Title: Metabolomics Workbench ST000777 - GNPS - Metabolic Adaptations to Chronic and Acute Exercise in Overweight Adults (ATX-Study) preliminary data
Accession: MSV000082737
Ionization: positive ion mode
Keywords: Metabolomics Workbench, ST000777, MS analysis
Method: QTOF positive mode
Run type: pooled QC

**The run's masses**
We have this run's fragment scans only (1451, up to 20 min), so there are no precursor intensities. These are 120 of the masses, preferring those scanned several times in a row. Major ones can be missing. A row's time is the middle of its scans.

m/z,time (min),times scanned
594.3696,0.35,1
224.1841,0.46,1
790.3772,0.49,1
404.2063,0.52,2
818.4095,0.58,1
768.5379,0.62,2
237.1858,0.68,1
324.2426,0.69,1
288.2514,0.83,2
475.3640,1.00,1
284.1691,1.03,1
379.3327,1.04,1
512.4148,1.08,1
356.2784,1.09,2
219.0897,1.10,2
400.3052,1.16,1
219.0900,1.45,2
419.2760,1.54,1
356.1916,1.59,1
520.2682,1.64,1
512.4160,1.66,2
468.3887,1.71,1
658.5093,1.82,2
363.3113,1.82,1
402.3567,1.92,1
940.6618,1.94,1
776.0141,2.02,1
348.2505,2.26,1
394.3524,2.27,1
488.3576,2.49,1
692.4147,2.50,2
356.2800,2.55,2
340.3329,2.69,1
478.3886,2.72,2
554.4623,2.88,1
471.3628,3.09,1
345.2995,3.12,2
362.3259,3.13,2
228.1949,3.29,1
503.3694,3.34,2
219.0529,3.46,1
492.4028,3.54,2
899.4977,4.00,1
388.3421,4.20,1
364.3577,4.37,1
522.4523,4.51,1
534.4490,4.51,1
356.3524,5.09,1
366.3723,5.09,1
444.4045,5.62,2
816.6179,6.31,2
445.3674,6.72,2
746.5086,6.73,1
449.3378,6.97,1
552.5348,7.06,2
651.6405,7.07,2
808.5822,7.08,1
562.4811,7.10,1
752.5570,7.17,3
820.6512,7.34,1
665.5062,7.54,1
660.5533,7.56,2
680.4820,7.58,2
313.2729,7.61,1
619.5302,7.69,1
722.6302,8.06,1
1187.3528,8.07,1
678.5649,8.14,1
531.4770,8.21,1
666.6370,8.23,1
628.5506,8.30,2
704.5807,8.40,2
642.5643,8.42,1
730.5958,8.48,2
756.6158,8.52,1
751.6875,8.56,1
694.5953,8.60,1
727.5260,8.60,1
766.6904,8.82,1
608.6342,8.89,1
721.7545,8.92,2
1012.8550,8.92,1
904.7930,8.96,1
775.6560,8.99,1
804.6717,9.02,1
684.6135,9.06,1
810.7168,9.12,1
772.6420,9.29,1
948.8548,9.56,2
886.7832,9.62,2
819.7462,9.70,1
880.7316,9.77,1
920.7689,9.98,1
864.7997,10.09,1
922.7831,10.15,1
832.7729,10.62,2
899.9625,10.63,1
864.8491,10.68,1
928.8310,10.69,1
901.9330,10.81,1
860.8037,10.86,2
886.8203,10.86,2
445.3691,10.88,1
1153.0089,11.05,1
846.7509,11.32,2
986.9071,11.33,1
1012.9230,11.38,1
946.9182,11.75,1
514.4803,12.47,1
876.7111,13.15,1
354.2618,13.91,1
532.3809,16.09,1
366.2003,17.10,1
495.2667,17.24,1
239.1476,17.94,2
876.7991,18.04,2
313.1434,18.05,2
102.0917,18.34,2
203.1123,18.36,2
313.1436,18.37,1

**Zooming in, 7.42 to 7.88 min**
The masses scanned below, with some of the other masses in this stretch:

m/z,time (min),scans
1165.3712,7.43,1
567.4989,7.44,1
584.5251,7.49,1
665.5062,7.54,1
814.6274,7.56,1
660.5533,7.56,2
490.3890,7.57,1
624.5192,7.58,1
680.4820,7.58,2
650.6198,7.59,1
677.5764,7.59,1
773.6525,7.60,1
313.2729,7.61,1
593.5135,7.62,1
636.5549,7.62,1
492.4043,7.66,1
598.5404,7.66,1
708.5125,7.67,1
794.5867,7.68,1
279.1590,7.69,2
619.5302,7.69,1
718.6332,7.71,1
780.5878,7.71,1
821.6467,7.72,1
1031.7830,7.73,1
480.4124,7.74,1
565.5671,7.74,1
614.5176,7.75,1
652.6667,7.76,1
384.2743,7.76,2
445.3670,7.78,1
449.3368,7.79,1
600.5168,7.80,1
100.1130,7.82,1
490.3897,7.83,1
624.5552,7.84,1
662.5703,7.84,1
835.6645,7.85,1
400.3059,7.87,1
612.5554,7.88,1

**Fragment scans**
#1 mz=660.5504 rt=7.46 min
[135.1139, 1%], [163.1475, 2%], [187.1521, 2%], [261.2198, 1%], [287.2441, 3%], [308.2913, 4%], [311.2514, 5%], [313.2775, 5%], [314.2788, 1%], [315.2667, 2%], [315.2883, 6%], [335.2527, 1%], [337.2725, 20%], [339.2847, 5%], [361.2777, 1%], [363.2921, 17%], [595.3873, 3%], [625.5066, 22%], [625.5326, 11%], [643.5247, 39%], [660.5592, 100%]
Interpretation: Losses from the precursor: NH3 to 643.5247. Small ions: 163.1475 C12H19+. Formula: undetermined. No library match.

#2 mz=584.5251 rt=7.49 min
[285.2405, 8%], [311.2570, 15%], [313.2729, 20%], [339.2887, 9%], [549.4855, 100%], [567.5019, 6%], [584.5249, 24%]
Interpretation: DG 32:1, C35H66O5, [M+NH4]+; diacylglycerol by its class-specific fragments.
Annotated peaks: 311.2570: C19H35O3+ | 313.2729: C19H37O3+ | 339.2887: C21H39O3+ | 549.4855: C35H65O4+ | 584.5249: C35H70NO5+ (precursor)

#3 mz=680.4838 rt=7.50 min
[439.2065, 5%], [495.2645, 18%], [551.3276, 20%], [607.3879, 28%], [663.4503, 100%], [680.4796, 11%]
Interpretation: Likely Tris(2,4-di-tert-butylphenyl)phosphate, CC(C)(C)c1ccc(OP(=O)(Oc2ccc(C(C)(C)C)cc2C(C)(C)C)Oc2ccc(C(C)(C)C)cc2C(C)(C)C)c(C(C)(C)C)c1 (C42H63O4P, [M+NH4]+). Likely class: Organic phosphoric acids and derivatives.
Annotated peaks: 495.2645: C30H40O4P+ | 551.3276: C34H48O4P+ | 607.3879: C38H56O4P+ | 663.4503: C42H64O4P+ | 680.4796: C42H67NO4P+ (precursor)
Possible structures for C42H63O4P [M+NH4]+ (probability): 0.73 Tris(2,4-di-tert-butylphenyl)phosphate, CC(C)(C)c1ccc(OP(=O)(Oc2ccc(C(C)(C)C)cc2C(C)(C)C)Oc2ccc(C(C)(C)C)cc2C(C)(C)C)c(C(C)(C)C)c1 | 0.04 tris(3,5-ditert-butylphenyl) phosphate, CC(C)(C)c1cc(OP(=O)(Oc2cc(C(C)(C)C)cc(C(C)(C)C)c2)Oc2cc(C(C)(C)C)cc(C(C)(C)C)c2)cc(C(C)(C)C)c1 | 0.23 other

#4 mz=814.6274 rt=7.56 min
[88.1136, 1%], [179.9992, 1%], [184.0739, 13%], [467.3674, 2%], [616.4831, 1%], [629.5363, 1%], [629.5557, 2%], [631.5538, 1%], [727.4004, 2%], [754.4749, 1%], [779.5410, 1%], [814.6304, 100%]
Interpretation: phosphatidylcholine; PC 38:2; C46H88NO8P; [M+H]+.
Annotated peaks: 184.0739: C5H15NO4P+ | 467.3674: C28H52O3P+ | 814.6304: C46H89NO8P+ (precursor)

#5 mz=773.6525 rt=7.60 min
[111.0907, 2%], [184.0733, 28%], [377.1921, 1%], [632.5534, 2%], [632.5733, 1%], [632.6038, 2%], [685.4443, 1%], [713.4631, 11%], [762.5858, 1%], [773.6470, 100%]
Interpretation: sphingomyelin; SM 39:1;O2; C44H89N2O6P; [M+H]+. Sum composition; the individual chains are not resolved.
Annotated peaks: 111.0907: C6H11N2+ | 184.0733: C5H15NO4P+ | 632.5733: C37H79NO4P+ | 773.6470: C44H90N2O6P+ (precursor)

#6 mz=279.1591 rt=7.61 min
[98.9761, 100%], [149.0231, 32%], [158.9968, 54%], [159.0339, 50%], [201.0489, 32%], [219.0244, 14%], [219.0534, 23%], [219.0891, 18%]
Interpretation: Probably not a sample metabolite as such: calcium adduct ion, CaC10H27N2O4+.

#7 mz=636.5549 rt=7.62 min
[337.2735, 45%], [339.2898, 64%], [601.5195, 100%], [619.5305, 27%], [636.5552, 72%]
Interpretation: DG 18:1_18:2, C39H70O5, [M+NH4]+; diacylglycerol by its class-specific fragments. Double-bond positions are not determined.
Annotated peaks: 337.2735: C21H37O3+ | 339.2898: C21H39O3+ | 601.5195: C39H69O4+ | 619.5305: C39H71O5+ | 636.5552: C39H74NO5+ (precursor)

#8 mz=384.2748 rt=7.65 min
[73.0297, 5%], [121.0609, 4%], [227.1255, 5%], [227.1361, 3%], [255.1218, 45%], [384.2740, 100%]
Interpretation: Tentative formulas, best first: C21H38NO5+, score 0.32. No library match.

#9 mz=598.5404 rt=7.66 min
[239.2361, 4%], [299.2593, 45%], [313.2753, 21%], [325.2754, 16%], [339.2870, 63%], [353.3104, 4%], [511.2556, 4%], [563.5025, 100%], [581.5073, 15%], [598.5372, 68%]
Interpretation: Lipid: DG 33:1 (C36H68O5, [M+NH4]+). Sum composition; the individual chains are not resolved.
Annotated peaks: 239.2361: C16H31O+ | 299.2593: C18H35O3+ | 313.2753: C19H37O3+ | 325.2754: C20H37O3+ | 563.5025: C36H67O4+ | 598.5372: C36H72NO5+ (precursor)

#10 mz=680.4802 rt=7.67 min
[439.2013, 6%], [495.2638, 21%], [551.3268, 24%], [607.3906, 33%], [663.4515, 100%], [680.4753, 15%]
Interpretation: Likely Tris(2,4-di-tert-butylphenyl)phosphate, CC(C)(C)c1ccc(OP(=O)(Oc2ccc(C(C)(C)C)cc2C(C)(C)C)Oc2ccc(C(C)(C)C)cc2C(C)(C)C)c(C(C)(C)C)c1 (C42H63O4P, [M+NH4]+). Likely class: Organic phosphoric acids and derivatives.
Annotated peaks: 439.2013: C26H32O4P+ | 495.2638: C30H40O4P+ | 551.3268: C34H48O4P+ | 607.3906: C38H56O4P+ | 663.4515: C42H64O4P+ | 680.4753: C42H67NO4P+ (precursor)
Possible structures for C42H63O4P [M+NH4]+ (probability): 0.73 Tris(2,4-di-tert-butylphenyl)phosphate, CC(C)(C)c1ccc(OP(=O)(Oc2ccc(C(C)(C)C)cc2C(C)(C)C)Oc2ccc(C(C)(C)C)cc2C(C)(C)C)c(C(C)(C)C)c1 | 0.04 tris(3,5-ditert-butylphenyl) phosphate, CC(C)(C)c1cc(OP(=O)(Oc2cc(C(C)(C)C)cc(C(C)(C)C)c2)Oc2cc(C(C)(C)C)cc(C(C)(C)C)c2)cc(C(C)(C)C)c1 | 0.23 other

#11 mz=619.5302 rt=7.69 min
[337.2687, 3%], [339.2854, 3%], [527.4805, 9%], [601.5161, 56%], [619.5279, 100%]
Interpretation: Appears at about the same time as scan 7, and the two masses fit one molecule, C39H70O5, as [M+NH4]+ there and [M+H]+ here. That would make the ion C39H71O5+.
Annotated peaks: 527.4805: C36H63O2+ | 601.5161: C39H69O4+ | 619.5279: C39H71O5+ (precursor)

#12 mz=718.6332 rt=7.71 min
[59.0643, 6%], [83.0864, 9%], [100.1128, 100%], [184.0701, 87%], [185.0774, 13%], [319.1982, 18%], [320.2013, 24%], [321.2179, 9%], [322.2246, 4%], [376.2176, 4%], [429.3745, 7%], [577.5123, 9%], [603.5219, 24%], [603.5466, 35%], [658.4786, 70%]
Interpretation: Small ions: 100.1128 C6H14N+, 83.0864 C6H11+. Formula: undetermined. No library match.

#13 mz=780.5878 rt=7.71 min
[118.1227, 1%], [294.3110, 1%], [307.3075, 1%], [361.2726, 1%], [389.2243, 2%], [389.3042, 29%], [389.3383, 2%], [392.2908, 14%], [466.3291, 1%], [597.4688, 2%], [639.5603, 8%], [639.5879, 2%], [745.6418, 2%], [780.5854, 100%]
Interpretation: Ion formula C45H83NO7P+; adduct and structure open. Likely class: Glycerophospholipids.
Annotated peaks: 118.1227: C6H16NO+ | 389.3042: C25H41O3+ | 392.2908: C20H43NO4P+ | 466.3291: C23H49NO6P+ | 780.5854: C45H83NO7P+ (precursor)

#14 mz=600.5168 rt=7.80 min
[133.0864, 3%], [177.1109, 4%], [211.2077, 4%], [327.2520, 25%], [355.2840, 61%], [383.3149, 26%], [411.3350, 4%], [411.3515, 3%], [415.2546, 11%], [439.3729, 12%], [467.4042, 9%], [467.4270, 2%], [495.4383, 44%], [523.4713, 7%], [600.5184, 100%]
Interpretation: Ion C35H70NO6+, likely [M+NH4]+ of C35H66O6; structure open. Likely class: Glycerolipids.
Annotated peaks: 327.2520: C19H35O4+ | 355.2840: C21H39O4+ | 383.3149: C23H43O4+ | 495.4383: C31H59O4+ | 523.4713: C33H63O4+ | 600.5184: C35H70NO6+ (precursor)

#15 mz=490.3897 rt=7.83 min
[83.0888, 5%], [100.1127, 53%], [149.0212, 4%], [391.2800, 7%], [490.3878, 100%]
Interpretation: Ion C30H52NO4+, likely [M+H]+ of C30H51NO4; structure open.
Annotated peaks: 100.1127: C6H14N+ | 490.3878: C30H52NO4+ (precursor)

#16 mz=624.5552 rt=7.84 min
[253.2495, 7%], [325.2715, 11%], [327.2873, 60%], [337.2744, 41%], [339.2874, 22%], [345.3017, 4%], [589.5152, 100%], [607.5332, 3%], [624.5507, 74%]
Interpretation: DG 35:2, C38H70O5, [M+NH4]+; diacylglycerol by its class-specific fragments. Only the total of carbons and double bonds is known.
Annotated peaks: 337.2744: C21H37O3+ | 345.3017: C20H41O4+ | 624.5507: C38H74NO5+ (precursor)

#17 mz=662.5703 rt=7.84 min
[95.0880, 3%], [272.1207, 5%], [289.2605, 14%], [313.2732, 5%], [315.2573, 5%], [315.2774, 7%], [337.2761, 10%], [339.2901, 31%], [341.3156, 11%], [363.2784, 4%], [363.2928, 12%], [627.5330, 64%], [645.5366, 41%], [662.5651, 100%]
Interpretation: Losses from the precursor: H2O + NH3 to 627.5330. Tentative formulas, best first: C41H76NO5+, score 0.77. If right, neutral C41H72O5, [M+NH4]+. If C41H76NO5+: fragment formulas: 627.5330 C41H71O4+, 339.2901 C21H39O3+, 313.2732 C19H37O3+. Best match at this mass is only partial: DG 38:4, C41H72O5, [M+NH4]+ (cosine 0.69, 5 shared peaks). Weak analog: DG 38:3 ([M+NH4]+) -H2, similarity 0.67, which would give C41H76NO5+.

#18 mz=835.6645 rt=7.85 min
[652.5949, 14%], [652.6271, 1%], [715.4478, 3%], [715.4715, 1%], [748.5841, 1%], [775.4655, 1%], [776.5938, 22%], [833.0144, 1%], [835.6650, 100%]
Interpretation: Lipid SM 42:2;O2 (C47H93N2O6P, [M+Na]+); chains and positions are not fixed.
Annotated peaks: 776.5938: C44H84NNaO6P+ | 835.6650: C47H93N2NaO6P+ (precursor)

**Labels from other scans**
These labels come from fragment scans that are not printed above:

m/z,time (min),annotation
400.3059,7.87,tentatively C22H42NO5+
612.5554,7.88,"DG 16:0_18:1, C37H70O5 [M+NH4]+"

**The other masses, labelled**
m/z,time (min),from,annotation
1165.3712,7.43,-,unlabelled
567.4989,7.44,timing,probably [M+H]+ of the molecule that gives 584.5251 (DG 32:1)
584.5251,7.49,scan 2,"DG 32:1, C35H66O5 [M+NH4]+"
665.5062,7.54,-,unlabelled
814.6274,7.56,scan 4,"PC 38:2, C46H88NO8P [M+H]+"
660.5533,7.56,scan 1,unlabelled
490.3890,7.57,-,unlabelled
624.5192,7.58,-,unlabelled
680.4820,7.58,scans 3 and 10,"likely Tris(2,4-di-tert-butylphenyl)phosphate, C42H63O4P [M+NH4]+, usually a lab contaminant"
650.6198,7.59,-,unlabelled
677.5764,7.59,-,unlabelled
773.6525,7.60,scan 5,"SM 39:1;O2, C44H89N2O6P [M+H]+"
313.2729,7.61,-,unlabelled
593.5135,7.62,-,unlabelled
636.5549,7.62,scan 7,"DG 18:1_18:2, C39H70O5 [M+NH4]+"
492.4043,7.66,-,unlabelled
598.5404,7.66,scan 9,"DG 33:1, C36H68O5 [M+NH4]+"
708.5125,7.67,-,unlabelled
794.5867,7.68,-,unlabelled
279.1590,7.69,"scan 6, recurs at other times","probably a calcium adduct ion (perhaps background, or a peak's tail)"
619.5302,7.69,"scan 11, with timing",probably [M+H]+ of the molecule that gives 636.5549 (DG 18:1_18:2)
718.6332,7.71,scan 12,unlabelled
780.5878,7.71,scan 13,C45H83NO7P+
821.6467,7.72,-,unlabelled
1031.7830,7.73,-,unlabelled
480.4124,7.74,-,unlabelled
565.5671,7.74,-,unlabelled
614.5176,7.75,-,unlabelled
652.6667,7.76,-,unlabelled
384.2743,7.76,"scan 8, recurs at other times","unlabelled (perhaps background, or a peak's tail)"
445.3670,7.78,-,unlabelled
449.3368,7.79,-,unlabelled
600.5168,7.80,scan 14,probably C35H66O6 [M+NH4]+
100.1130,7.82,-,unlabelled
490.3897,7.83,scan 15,probably C30H51NO4 [M+H]+
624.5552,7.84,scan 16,"DG 35:2, C38H70O5 [M+NH4]+"
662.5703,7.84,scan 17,unlabelled
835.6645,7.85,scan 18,"SM 42:2;O2, C47H93N2O6P [M+Na]+"

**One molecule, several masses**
- At 7.49 min, 2 masses probably come from one molecule, DG 32:1 (C35H66O5): 584.5251 [M+NH4]+ and 567.4989 [M+H]+.
- At 7.62 min, 2 masses probably come from one molecule, DG 18:1_18:2 (C39H70O5): 636.5549 [M+NH4]+ and 619.5302 [M+H]+.